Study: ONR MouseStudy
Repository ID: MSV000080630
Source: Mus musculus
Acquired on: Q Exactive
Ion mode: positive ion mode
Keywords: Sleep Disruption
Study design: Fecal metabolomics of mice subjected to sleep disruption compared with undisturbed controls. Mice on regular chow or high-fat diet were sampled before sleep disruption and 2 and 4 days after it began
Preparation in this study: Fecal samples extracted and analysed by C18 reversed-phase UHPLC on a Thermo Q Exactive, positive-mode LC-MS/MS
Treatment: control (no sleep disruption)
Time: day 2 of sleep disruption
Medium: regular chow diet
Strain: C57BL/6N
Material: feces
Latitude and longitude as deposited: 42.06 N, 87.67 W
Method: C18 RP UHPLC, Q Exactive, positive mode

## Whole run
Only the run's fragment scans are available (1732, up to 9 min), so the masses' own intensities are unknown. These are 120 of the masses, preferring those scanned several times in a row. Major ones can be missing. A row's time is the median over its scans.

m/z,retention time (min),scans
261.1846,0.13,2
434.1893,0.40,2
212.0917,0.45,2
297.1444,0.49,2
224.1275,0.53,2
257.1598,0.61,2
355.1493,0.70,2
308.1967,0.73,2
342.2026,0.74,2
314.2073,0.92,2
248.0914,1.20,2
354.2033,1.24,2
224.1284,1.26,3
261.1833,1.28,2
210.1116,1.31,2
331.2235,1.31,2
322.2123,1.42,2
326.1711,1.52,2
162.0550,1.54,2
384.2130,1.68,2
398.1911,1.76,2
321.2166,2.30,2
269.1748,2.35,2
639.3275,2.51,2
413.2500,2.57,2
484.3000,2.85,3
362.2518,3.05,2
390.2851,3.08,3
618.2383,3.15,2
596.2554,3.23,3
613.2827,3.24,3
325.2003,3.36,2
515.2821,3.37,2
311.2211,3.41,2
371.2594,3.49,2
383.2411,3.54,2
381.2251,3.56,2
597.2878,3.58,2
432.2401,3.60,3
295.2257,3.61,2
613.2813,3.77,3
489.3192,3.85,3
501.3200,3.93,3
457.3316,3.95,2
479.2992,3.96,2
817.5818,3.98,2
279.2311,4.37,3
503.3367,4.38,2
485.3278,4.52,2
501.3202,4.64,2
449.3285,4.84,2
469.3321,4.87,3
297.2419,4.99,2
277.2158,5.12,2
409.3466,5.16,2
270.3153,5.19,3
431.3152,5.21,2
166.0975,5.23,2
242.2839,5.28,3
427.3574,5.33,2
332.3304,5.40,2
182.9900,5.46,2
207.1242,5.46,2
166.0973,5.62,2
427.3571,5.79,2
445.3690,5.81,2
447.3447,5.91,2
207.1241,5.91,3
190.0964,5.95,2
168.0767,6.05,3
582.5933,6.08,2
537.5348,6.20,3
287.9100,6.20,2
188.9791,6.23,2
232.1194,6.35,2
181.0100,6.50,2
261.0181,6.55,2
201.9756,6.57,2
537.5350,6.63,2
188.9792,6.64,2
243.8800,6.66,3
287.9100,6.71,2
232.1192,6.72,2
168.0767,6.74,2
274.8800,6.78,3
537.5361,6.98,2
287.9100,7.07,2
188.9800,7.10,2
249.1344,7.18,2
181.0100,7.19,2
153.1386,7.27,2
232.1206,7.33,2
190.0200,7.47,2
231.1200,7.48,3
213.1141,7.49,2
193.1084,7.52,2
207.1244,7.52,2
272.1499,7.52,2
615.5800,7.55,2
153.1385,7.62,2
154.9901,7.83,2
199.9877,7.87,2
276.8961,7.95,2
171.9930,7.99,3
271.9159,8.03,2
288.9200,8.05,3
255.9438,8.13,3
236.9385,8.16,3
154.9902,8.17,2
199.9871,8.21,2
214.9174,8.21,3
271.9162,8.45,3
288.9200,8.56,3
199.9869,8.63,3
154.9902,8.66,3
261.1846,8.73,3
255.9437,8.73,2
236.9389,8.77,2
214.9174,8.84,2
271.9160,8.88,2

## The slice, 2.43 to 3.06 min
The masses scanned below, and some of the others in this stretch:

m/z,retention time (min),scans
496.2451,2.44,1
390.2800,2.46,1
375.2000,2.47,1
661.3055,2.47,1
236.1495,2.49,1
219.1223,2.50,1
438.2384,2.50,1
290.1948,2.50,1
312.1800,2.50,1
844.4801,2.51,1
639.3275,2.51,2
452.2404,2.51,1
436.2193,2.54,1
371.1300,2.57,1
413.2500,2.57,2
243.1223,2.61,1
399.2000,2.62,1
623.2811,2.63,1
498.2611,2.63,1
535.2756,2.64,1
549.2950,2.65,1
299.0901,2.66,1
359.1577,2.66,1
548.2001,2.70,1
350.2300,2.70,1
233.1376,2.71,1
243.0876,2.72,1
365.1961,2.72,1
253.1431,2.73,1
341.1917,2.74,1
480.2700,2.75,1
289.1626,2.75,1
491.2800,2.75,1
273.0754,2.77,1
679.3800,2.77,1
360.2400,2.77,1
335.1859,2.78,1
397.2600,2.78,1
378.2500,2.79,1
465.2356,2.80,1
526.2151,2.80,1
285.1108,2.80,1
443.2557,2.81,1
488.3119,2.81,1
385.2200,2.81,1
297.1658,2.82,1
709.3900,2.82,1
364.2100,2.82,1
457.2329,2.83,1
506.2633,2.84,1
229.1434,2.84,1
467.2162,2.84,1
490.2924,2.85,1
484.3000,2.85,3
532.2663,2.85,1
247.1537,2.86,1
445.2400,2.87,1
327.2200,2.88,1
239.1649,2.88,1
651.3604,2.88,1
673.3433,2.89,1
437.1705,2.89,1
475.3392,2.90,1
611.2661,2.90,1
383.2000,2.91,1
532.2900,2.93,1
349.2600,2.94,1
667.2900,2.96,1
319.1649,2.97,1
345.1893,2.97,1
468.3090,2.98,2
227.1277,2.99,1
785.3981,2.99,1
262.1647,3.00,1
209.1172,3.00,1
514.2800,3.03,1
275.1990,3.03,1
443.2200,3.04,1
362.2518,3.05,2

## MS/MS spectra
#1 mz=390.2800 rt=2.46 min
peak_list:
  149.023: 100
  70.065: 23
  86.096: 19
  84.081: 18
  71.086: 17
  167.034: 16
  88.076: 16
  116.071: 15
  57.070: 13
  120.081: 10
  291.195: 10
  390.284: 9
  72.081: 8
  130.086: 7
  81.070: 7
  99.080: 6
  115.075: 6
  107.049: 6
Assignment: Fragments with one fitting formula: 120.081 C8H10N+, 116.071 C5H10NO2+, 88.076 C4H10NO+, 86.096 C5H12N+, 84.081 C5H10N+, 81.070 C6H9+, 72.081 C4H10N+, 71.086 C5H11+, 70.065 C4H8N+, 57.070 C4H9+. No formula scored well. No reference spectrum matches.

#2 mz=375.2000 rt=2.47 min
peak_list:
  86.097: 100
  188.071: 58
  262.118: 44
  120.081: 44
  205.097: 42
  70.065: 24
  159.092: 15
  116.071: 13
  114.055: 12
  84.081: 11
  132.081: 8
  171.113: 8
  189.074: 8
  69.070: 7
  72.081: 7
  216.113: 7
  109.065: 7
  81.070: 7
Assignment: [M+H]+ of C19H26N4O4; a weak lead is CCC(C)C(N)C(=O)NCC(=O)NC(Cc1c[nH]c2ccccc12)C(=O)O or something close to it. (p = 0.52).
Candidates for C19H26N4O4 [M+H]+, with the chance of each:
CCC(C)C(N)C(=O)NCC(=O)NC(Cc1c[nH]c2ccccc12)C(=O)O (0.28)
something else (0.72)
Fragment ions:
69.070 = C5H9+
70.065 = C4H8N+
72.081 = C4H10N+
81.070 = C6H9+
84.081 = C5H10N+
86.097 = C5H12N+
109.065 = C7H9O+
114.055 = C5H8NO2+
116.071 = C5H10NO2+
120.081 = C8H10N+
132.081 = C9H10N+
159.092 = C10H11N2+
171.113 = C8H15N2O2+
188.071 = C11H10NO2+
205.097 = C11H13N2O2+
216.113 = C12H14N3O+
262.118 = C13H16N3O3+

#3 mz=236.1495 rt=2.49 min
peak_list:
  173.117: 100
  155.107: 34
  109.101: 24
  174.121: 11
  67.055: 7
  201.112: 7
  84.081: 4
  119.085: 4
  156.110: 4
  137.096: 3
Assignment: Likely formula C10H18O5 ([M+NH4]+, ion C10H22NO5+). (p = 0.97).
Candidates for C10H18O5 [M+NH4]+, with the chance of each:
2-Hydroxydecanedioic acid, O=C(O)CCCCCCCC(O)C(=O)O (0.24)
something else (0.76)
Fragment ions:
67.055 = C5H7+
109.101 = C8H13+
155.107 = C9H15O2+
173.117 = C9H17O3+ loss of CH5NO2
201.112 = C10H17O4+ loss of H2O + NH3

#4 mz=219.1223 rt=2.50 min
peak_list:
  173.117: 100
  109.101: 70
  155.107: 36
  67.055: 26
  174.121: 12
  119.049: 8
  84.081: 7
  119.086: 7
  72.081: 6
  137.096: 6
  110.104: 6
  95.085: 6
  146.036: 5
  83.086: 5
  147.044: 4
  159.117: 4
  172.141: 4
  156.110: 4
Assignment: Appears at about the same time as scan 3, and the two masses fit one molecule, C10H18O5, as [M+NH4]+ there and [M+H]+ here. So this ion is probably C10H19O5+.
Candidates for C10H18O5 [M+H]+, with the chance of each:
2-Hydroxydecanedioic acid, O=C(O)CCCCCCCC(O)C(=O)O (0.44)
something else (0.56)
Fragment ions:
67.055 = C5H7+
83.086 = C6H11+
95.085 = C7H11+
109.101 = C8H13+
119.049 = C8H7O+
119.086 = C9H11+
137.096 = C9H13O+
155.107 = C9H15O2+ loss of CH2O2 + H2O
173.117 = C9H17O3+ loss of CH2O2

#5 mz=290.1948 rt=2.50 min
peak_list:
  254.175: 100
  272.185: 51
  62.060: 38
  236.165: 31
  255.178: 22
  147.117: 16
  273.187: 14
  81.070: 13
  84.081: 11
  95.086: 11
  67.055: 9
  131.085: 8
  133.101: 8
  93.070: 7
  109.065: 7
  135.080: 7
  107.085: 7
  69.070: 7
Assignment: Likely formula C14H27NO5 ([M+H]+, ion C14H28NO5+). (p = 0.96).
Fragment ions:
62.060 = C2H8NO+
67.055 = C5H7+
69.070 = C5H9+
81.070 = C6H9+
84.081 = C5H10N+
93.070 = C7H9+
95.086 = C7H11+
107.085 = C8H11+
109.065 = C7H9O+
131.085 = C10H11+
133.101 = C10H13+
135.080 = C9H11O+
147.117 = C11H15+
236.165 = C14H22NO2+ loss of 3 H2O
254.175 = C14H24NO3+ loss of 2 H2O
272.185 = C14H26NO4+ loss of H2O

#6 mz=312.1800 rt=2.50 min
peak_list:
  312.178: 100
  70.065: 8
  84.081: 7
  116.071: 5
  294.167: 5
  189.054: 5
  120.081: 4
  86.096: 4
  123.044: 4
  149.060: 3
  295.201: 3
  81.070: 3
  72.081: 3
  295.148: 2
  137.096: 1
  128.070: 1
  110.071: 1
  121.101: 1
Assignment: Likely formula C14H27NO5 ([M+Na]+, ion C14H27NNaO5+). This ion alone may not settle the call. (p = 0.72).
Fragment ions:
70.065 = C4H8N+
72.081 = C4H10N+
81.070 = C6H9+
84.081 = C5H10N+
86.096 = C5H12N+
116.071 = C5H10NO2+
120.081 = C8H10N+
123.044 = C7H7O2+
128.070 = C6H10NO2+
137.096 = C9H13O+
149.060 = C9H9O2+
294.167 = C14H25NNaO4+ loss of H2O
312.178 = C14H27NNaO5+ (precursor)

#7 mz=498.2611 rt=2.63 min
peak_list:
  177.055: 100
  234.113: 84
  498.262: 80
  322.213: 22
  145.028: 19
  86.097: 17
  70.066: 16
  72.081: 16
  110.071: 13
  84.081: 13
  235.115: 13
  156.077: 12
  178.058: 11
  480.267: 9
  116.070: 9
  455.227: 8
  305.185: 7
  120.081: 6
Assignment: Likely formula C27H35N3O6 ([M+H]+, ion C27H36N3O6+). (p = 0.96). Class: Cinnamic acids and derivatives.
Candidates for C27H35N3O6 [M+H]+, with the chance of each:
COc1cc(C=CC(=O)NCCCN(CCCCN)C(=O)C=Cc2ccc(O)c(OC)c2)ccc1O (0.29)
Di-feruloyl-spermidine, COc1cc(C=CC(=O)NCCCCNCCCNC(=O)C=Cc2ccc(O)c(OC)c2)ccc1O (0.17)
COc1cc(C=CC(=O)NCCCCN(CCCN)C(=O)C=Cc2ccc(O)c(OC)c2)ccc1O (0.05)
something else (0.49)
Fragment ions:
70.066 = C4H8N+
72.081 = C4H10N+
84.081 = C5H10N+
86.097 = C5H12N+
110.071 = C5H8N3+
116.070 = C5H10NO2+
120.081 = C8H10N+
145.028 = C9H5O2+
156.077 = C6H10N3O2+
177.055 = C10H9O3+
234.113 = C13H16NO3+
305.185 = C17H25N2O3+
322.213 = C17H28N3O3+
498.262 = C27H36N3O6+ (precursor)

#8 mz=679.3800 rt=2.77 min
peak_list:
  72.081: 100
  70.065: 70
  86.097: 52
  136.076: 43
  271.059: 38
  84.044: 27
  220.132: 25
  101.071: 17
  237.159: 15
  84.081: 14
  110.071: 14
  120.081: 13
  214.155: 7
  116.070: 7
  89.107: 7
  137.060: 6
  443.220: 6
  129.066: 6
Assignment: Fragments with one fitting formula: 129.066 C5H9N2O2+, 120.081 C8H10N+, 116.070 C5H10NO2+, 101.071 C4H9N2O+, 89.107 C4H13N2+, 86.097 C5H12N+, 84.081 C5H10N+, 84.044 C4H6NO+, 72.081 C4H10N+, 70.065 C4H8N+. No formula scored well. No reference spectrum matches.

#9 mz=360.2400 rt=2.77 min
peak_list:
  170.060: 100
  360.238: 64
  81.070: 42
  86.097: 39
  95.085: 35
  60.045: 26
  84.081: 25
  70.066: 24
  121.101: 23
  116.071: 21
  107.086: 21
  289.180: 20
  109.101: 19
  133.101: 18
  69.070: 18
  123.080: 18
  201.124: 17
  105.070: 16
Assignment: Fragments with one fitting formula: 133.101 C10H13+, 116.071 C5H10NO2+, 109.101 C8H13+, 107.086 C8H11+, 105.070 C8H9+, 95.085 C7H11+, 86.097 C5H12N+, 84.081 C5H10N+, 81.070 C6H9+, 70.066 C4H8N+, 69.070 C5H9+, 60.045 C2H6NO+. No formula scored well. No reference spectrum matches.

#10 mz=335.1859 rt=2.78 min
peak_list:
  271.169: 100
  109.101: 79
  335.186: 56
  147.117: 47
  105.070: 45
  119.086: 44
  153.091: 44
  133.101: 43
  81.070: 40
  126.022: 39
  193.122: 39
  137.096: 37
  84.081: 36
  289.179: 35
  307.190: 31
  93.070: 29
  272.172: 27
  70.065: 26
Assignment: Losses from the precursor: CO to 307.190, CH2O2 + H2O to 271.169. Fragments with one fitting formula: 147.117 C11H15+, 133.101 C10H13+, 119.086 C9H11+, 109.101 C8H13+, 105.070 C8H9+, 93.070 C7H9+, 84.081 C5H10N+, 81.070 C6H9+, 70.065 C4H8N+. No formula scored well. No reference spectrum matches.

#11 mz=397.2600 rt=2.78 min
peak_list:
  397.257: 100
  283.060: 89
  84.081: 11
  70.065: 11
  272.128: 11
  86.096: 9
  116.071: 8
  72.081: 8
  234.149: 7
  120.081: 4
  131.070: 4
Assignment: Fragments with one fitting formula: 116.071 C5H10NO2+, 86.096 C5H12N+, 84.081 C5H10N+, 72.081 C4H10N+, 70.065 C4H8N+. No formula scored well. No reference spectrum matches.

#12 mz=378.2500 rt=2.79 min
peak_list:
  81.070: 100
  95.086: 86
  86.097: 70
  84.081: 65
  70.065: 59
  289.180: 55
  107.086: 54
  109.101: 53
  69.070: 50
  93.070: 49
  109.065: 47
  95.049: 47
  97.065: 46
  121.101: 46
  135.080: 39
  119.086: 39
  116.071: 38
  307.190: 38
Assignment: Best ion formula, uncertain: C18H36NO7+. (p = 0.50).
Fragment ions:
69.070 = C5H9+
81.070 = C6H9+
93.070 = C7H9+
95.049 = C6H7O+
95.086 = C7H11+
97.065 = C6H9O+
107.086 = C8H11+
109.065 = C7H9O+
109.101 = C8H13+
119.086 = C9H11+
135.080 = C9H11O+
289.180 = C18H25O3+
307.190 = C18H27O4+

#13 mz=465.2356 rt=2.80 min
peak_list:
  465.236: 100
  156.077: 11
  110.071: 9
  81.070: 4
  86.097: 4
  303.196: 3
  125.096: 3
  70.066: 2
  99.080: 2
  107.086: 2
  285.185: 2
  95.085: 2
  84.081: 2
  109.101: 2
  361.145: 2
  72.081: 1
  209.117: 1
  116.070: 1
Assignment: Likely formula C25H34N2O5 ([M+Na]+, ion C25H34N2NaO5+). This ion alone may not settle the call. (p = 0.75).
Fragment ions:
70.066 = C4H8N+
72.081 = C4H10N+
81.070 = C6H9+
84.081 = C5H10N+
86.097 = C5H12N+
95.085 = C7H11+
99.080 = C6H11O+
107.086 = C8H11+
109.101 = C8H13+
116.070 = C5H10NO2+
125.096 = C8H13O+
209.117 = C12H17O3+
285.185 = C19H25O2+
303.196 = C19H27O3+
465.236 = C25H34N2NaO5+ (precursor)

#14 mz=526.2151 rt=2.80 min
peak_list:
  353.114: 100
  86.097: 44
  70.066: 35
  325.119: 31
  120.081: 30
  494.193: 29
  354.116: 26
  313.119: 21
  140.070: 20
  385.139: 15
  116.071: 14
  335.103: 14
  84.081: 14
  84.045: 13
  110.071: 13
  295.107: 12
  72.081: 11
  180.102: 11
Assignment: Best ion formula, uncertain: C27H32N3O8+. (p = 0.53).
Fragment ions:
70.066 = C4H8N+
72.081 = C4H10N+
84.045 = C4H6NO+
84.081 = C5H10N+
86.097 = C5H12N+
110.071 = C5H8N3+
116.071 = C5H10NO2+
120.081 = C8H10N+
140.070 = C7H10NO2+
180.102 = C10H14NO2+
295.107 = C17H15N2O3+
313.119 = C17H17N2O4+
325.119 = C18H17N2O4+
335.103 = C19H15N2O4+
353.114 = C19H17N2O5+
385.139 = C20H21N2O6+
494.193 = C26H28N3O7+ loss of CH4O

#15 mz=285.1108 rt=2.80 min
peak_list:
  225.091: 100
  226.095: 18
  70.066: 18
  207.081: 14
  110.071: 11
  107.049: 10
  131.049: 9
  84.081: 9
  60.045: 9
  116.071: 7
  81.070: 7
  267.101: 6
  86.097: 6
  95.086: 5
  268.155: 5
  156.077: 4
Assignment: Losses from the precursor: C2H4O2 to 225.091. Fragments with one fitting formula: 116.071 C5H10NO2+, 95.086 C7H11+, 86.097 C5H12N+, 84.081 C5H10N+, 81.070 C6H9+, 70.066 C4H8N+, 60.045 C2H6NO+. Tentative formulas, best first: C9H21N2O6S+, score 0.10. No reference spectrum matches.

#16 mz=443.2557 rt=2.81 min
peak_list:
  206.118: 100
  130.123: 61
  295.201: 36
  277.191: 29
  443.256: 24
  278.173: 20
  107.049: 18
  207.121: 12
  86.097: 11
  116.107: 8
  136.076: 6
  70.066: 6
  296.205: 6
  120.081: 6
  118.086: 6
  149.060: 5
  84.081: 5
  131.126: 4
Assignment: Elutes with scan 13, and the two masses fit one molecule, C25H34N2O5, as [M+Na]+ there and [M+H]+ here. So this ion is probably C25H35N2O5+.
Candidates for C25H34N2O5 [M+H]+, with the chance of each:
O=C(CCc1ccc(O)cc1)NCCCN(CCCCO)C(=O)CCc1ccc(O)cc1 (in silico) (0.18)
something else (0.82)
Fragment ions:
70.066 = C4H8N+
84.081 = C5H10N+
86.097 = C5H12N+
107.049 = C7H7O+
116.107 = C6H14NO+
118.086 = C5H12NO2+
120.081 = C8H10N+
130.123 = C7H16NO+
136.076 = C8H10NO+
149.060 = C9H9O2+
206.118 = C12H16NO2+
277.191 = C16H25N2O2+
295.201 = C16H27N2O3+
443.256 = C25H35N2O5+ (precursor)

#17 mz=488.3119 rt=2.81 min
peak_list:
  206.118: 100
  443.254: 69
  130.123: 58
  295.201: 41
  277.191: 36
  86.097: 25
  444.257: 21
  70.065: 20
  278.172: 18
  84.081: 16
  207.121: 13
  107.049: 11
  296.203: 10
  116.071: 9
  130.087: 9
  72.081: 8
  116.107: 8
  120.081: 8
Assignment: Best ion formula, uncertain: C23H48NNaO6P+. The call may need more than this one scan. (p = 0.53).
Fragment ions:
70.065 = C4H8N+
72.081 = C4H10N+
84.081 = C5H10N+
86.097 = C5H12N+
107.049 = C7H7O+
116.071 = C5H10NO2+
116.107 = C6H14NO+
120.081 = C8H10N+
130.087 = C6H12NO2+
130.123 = C7H16NO+
206.118 = C12H16NO2+
443.254 = C21H41NaO6P+ loss of C2H7N

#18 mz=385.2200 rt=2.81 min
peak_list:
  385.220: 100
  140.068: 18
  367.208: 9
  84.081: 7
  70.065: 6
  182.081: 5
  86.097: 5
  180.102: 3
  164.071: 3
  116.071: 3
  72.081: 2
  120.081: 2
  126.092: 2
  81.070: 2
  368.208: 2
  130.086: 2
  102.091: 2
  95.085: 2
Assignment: Losses from the precursor: H2O to 367.208. Fragments with one fitting formula: 120.081 C8H10N+, 116.071 C5H10NO2+, 95.085 C7H11+, 86.097 C5H12N+, 84.081 C5H10N+, 81.070 C6H9+, 72.081 C4H10N+, 70.065 C4H8N+. No formula scored well. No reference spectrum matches.

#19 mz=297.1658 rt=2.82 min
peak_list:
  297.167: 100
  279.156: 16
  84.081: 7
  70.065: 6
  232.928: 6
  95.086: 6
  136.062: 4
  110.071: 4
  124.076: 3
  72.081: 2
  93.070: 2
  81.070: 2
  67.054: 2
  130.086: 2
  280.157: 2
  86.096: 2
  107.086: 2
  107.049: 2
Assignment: Losses from the precursor: H2O to 279.156. Fragments with one fitting formula: 107.086 C8H11+, 95.086 C7H11+, 93.070 C7H9+, 86.096 C5H12N+, 84.081 C5H10N+, 81.070 C6H9+, 72.081 C4H10N+, 70.065 C4H8N+, 67.054 C5H7+. Tentative formulas, best first: C11H25N2O7+, score 0.24. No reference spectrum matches.

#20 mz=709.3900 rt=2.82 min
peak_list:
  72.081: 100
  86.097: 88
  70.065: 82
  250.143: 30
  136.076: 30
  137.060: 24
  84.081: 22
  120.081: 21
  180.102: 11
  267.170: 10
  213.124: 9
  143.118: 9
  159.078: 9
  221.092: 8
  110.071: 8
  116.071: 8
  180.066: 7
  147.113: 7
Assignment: Fragments with one fitting formula: 147.113 C6H15N2O2+, 120.081 C8H10N+, 116.071 C5H10NO2+, 86.097 C5H12N+, 84.081 C5H10N+, 72.081 C4H10N+, 70.065 C4H8N+. No formula scored well. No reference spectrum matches.

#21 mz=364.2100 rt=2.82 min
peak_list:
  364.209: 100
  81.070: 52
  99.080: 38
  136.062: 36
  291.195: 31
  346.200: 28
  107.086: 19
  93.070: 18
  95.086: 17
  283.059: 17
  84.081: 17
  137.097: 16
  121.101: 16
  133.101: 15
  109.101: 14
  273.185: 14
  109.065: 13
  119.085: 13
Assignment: Likely formula C18H31NO5 ([M+Na]+, ion C18H31NNaO5+). A better scan would help confirm this. (p = 0.90).
Fragment ions:
81.070 = C6H9+
84.081 = C5H10N+
93.070 = C7H9+
95.086 = C7H11+
99.080 = C6H11O+
107.086 = C8H11+
109.065 = C7H9O+
109.101 = C8H13+
119.085 = C9H11+
133.101 = C10H13+
137.097 = C9H13O+
273.185 = C18H25O2+
291.195 = C18H27O3+
346.200 = C18H29NNaO4+ loss of H2O
364.209 = C18H31NNaO5+ (precursor)

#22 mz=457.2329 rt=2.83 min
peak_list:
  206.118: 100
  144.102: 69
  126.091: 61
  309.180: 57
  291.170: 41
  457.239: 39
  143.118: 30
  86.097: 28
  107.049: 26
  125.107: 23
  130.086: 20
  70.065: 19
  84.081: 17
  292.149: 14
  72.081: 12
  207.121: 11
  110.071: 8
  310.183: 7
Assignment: Best ion formula, uncertain: C25H33N2O6+. (p = 0.50).
Candidates for C25H32N2O6 [M+H]+, with the chance of each:
O=C(O)CCCN(CCCNC(=O)CCc1ccc(O)cc1)C(=O)CCc1ccc(O)cc1 (in silico) (0.12)
something else (0.88)
Fragment ions:
70.065 = C4H8N+
72.081 = C4H10N+
84.081 = C5H10N+
86.097 = C5H12N+
107.049 = C7H7O+
125.107 = C7H13N2+
126.091 = C7H12NO+
130.086 = C6H12NO2+
143.118 = C7H15N2O+
144.102 = C7H14NO2+
206.118 = C12H16NO2+
291.170 = C16H23N2O3+
309.180 = C16H25N2O4+
457.239 = C25H33N2O6+ (precursor)

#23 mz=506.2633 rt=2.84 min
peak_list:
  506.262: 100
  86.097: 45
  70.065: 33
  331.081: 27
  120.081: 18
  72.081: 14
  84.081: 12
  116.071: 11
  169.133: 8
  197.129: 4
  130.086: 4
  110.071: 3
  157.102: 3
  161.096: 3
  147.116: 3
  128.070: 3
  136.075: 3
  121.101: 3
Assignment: Best ion formula, uncertain: C24H41KN3O6+. This ion alone may not settle the call. (p = 0.62).
Fragment ions:
70.065 = C4H8N+
72.081 = C4H10N+
84.081 = C5H10N+
86.097 = C5H12N+
110.071 = C5H8N3+
116.071 = C5H10NO2+
120.081 = C8H10N+
128.070 = C6H10NO2+
130.086 = C6H12NO2+
136.075 = C8H10NO+
147.116 = C11H15+
157.102 = C12H13+
161.096 = C11H13O+
169.133 = C9H17N2O+
197.129 = C10H17N2O2+
331.081 = C15H18KNO5+•
506.262 = C24H41KN3O6+ (precursor)

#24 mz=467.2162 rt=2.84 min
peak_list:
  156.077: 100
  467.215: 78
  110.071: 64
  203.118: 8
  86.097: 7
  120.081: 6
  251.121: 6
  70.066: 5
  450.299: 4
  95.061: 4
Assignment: Best ion formula, uncertain: C24H32N2NaO6+. This ion alone may not settle the call.

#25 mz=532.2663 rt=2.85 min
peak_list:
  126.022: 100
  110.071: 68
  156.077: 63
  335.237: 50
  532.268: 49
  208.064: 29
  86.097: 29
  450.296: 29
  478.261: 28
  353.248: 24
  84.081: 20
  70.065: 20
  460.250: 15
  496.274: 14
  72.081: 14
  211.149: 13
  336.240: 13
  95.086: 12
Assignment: Fragments with one fitting formula: 95.086 C7H11+, 86.097 C5H12N+, 84.081 C5H10N+, 72.081 C4H10N+, 70.065 C4H8N+. No formula scored well. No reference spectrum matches.

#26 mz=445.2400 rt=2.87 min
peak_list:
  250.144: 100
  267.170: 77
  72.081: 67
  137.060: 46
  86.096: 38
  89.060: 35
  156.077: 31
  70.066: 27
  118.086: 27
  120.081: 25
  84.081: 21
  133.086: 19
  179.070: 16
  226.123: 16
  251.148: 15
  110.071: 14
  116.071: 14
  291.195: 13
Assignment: Fragments with one fitting formula: 120.081 C8H10N+, 118.086 C5H12NO2+, 116.071 C5H10NO2+, 89.060 C4H9O2+, 86.096 C5H12N+, 84.081 C5H10N+, 72.081 C4H10N+, 70.066 C4H8N+. No formula scored well. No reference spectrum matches.

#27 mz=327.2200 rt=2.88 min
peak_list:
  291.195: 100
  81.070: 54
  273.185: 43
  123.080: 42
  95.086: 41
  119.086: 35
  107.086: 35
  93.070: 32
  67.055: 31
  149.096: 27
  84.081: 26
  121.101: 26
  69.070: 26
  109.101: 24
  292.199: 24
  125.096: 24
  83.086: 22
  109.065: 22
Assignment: Fragments with one fitting formula: 149.096 C10H13O+, 119.086 C9H11+, 109.101 C8H13+, 107.086 C8H11+, 95.086 C7H11+, 93.070 C7H9+, 84.081 C5H10N+, 83.086 C6H11+, 81.070 C6H9+, 69.070 C5H9+, 67.055 C5H7+. No formula scored well. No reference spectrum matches.

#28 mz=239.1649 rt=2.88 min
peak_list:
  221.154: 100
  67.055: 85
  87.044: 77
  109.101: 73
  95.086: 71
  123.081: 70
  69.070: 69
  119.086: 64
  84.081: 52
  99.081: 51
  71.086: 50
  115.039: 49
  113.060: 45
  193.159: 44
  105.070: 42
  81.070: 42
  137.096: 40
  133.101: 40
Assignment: Losses from the precursor: H2O to 221.154, CH2O2 to 193.159. Fragments with one fitting formula: 133.101 C10H13+, 119.086 C9H11+, 115.039 C5H7O3+, 109.101 C8H13+, 105.070 C8H9+, 95.086 C7H11+, 87.044 C4H7O2+, 81.070 C6H9+, 71.086 C5H11+, 69.070 C5H9+, 67.055 C5H7+. No formula scored well. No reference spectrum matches.

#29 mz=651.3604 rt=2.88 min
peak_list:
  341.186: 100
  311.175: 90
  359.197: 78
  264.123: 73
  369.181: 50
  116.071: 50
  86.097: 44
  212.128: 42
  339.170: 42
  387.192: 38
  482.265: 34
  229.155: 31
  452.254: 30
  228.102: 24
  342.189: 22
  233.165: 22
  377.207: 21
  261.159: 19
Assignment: Likely formula C32H50N4O10 ([M+H]+, ion C32H51N4O10+). (p = 0.92). Class: Carboxylic acids and derivatives.
Candidates for C32H50N4O10 [M+H]+, with the chance of each:
CC(C)CC(NC(=O)C(Cc1ccccc1)NCC(=O)C(O)C(O)C(O)CO)C(=O)NC(CC(C)C)C(=O)N1CCCC1C(=O)O (in silico) (0.18)
something else (0.82)
Fragment ions:
86.097 = C5H12N+
116.071 = C5H10NO2+
212.128 = C11H18NO3+
228.102 = C14H14NO2+
229.155 = C11H21N2O3+
233.165 = C14H21N2O+
261.159 = C15H21N2O2+
264.123 = C14H18NO4+
311.175 = C19H23N2O2+
339.170 = C20H23N2O3+
341.186 = C20H25N2O3+
359.197 = C20H27N2O4+
369.181 = C21H25N2O4+
377.207 = C20H29N2O5+
387.192 = C21H27N2O5+

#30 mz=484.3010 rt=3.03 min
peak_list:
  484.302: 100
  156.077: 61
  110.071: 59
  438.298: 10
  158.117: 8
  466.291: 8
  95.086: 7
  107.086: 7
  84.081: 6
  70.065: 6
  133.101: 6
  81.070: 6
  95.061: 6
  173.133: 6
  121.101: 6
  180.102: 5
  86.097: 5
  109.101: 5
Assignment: Likely formula C24H41N3O7 ([M+H]+, ion C24H42N3O7+). (p = 0.77). Class: Carboxylic acids and derivatives. A better scan would help confirm this.
Fragment ions:
70.065 = C4H8N+
81.070 = C6H9+
84.081 = C5H10N+
86.097 = C5H12N+
95.061 = C5H7N2+
95.086 = C7H11+
107.086 = C8H11+
109.101 = C8H13+
110.071 = C5H8N3+
133.101 = C10H13+
156.077 = C6H10N3O2+
158.117 = C8H16NO2+
173.133 = C13H17+
180.102 = C10H14NO2+
438.298 = C23H40N3O5+ loss of CH2O2
466.291 = C24H40N3O6+ loss of H2O
484.302 = C24H42N3O7+ (precursor)

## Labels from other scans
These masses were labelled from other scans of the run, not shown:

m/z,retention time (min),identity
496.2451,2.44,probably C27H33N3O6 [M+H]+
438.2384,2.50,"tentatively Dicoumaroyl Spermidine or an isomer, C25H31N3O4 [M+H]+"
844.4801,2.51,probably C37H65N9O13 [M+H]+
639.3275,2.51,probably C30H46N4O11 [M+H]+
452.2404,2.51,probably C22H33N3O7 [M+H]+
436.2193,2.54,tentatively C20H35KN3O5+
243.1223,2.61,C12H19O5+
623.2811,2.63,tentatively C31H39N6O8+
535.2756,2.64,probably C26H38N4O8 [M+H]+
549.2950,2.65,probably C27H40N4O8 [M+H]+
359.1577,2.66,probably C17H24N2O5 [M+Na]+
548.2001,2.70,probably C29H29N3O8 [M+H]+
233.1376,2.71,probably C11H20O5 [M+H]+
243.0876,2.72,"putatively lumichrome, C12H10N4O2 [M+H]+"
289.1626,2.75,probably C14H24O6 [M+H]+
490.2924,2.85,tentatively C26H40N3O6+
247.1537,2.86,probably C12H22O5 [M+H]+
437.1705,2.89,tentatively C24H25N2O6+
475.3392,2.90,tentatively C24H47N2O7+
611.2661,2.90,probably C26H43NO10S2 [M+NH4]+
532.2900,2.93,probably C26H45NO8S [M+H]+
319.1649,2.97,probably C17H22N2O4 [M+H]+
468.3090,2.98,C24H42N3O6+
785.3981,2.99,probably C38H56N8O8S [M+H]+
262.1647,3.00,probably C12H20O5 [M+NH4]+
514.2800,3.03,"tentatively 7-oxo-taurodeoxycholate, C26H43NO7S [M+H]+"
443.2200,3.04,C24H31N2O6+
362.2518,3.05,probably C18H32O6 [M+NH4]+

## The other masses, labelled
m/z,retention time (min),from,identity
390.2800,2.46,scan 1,unlabelled
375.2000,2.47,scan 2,"tentatively CCC(C)C(N)C(=O)NCC(=O)NC(Cc1c[nH]c2ccccc12)C(=O)O or an isomer, C19H26N4O4 [M+H]+"
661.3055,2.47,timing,probably [M+Na]+ of the molecule that gives 639.3275 (C30H46N4O11)
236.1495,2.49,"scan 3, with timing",probably [M+NH4]+ of the molecule that gives 219.1223 (C10H18O5)
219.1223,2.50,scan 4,probably C10H18O5 [M+H]+
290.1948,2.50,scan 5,probably C14H27NO5 [M+H]+
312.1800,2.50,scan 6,probably C14H27NO5 [M+Na]+
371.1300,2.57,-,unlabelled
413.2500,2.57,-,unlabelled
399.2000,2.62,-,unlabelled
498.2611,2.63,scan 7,probably C27H35N3O6 [M+H]+
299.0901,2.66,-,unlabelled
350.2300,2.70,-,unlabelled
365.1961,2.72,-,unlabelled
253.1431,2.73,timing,probably [M+H-2H2O]+ of the molecule that gives 289.1626 (C14H24O6)
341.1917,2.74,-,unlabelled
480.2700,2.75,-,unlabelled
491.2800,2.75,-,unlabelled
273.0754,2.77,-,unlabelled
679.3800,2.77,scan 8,unlabelled
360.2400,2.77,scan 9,unlabelled
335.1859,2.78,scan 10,unlabelled
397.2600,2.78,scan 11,unlabelled
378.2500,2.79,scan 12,tentatively C18H36NO7+
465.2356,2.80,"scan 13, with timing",probably [M+Na]+ of the molecule that gives 443.2557 (C25H34N2O5)
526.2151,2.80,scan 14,tentatively C27H32N3O8+
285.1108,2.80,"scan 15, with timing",probably [M+K]+ of the molecule that gives 247.1537 (C12H22O5)
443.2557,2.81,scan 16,probably C25H34N2O5 [M+H]+
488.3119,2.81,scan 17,tentatively C23H48NNaO6P+
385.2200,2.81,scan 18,unlabelled
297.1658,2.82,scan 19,unlabelled
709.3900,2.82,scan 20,unlabelled
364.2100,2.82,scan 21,probably C18H31NO5 [M+Na]+
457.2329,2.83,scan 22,tentatively C25H33N2O6+
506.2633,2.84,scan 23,tentatively C24H41KN3O6+
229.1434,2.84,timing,probably [M+H-H2O]+ of the molecule that gives 247.1537 (C12H22O5)
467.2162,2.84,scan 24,tentatively C24H32N2NaO6+
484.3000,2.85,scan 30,probably C24H41N3O7 [M+H]+
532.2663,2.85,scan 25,unlabelled
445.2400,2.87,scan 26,unlabelled
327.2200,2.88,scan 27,unlabelled
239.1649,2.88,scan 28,unlabelled
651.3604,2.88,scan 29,probably C32H50N4O10 [M+H]+
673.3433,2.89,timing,probably [M+Na]+ of the molecule that gives 651.3604 (C32H50N4O10)
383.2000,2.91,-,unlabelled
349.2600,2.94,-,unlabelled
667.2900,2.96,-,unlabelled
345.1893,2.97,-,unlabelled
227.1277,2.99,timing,probably [M+H-H2O]+ of the molecule that gives 262.1647 (C12H20O5)
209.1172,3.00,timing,probably [M+H-2H2O]+ of the molecule that gives 262.1647 (C12H20O5)
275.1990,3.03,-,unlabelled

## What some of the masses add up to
- At 2.50 min, 2 masses probably come from one molecule, C10H18O5: 219.1223 [M+H]+ and 236.1495 [M+NH4]+.
- At 2.51 min, 2 masses probably come from one molecule, C30H46N4O11: 639.3275 [M+H]+ and 661.3055 [M+Na]+.
- At 2.75 min, 2 masses probably come from one molecule, C14H24O6: 289.1626 [M+H]+ and 253.1431 [M+H-2H2O]+.
- At 2.81 min, 2 masses probably come from one molecule, C25H34N2O5: 443.2557 [M+H]+ and 465.2356 [M+Na]+.
- At 2.86 min, 3 masses probably come from one molecule, C12H22O5: 247.1537 [M+H]+, 285.1108 [M+K]+ and 229.1434 [M+H-H2O]+.
- At 2.88 min, 2 masses probably come from one molecule, C32H50N4O10: 651.3604 [M+H]+ and 673.3433 [M+Na]+.
- At 3.00 min, 3 masses probably come from one molecule, C12H20O5: 262.1647 [M+NH4]+, 227.1277 [M+H-H2O]+ and 209.1172 [M+H-2H2O]+.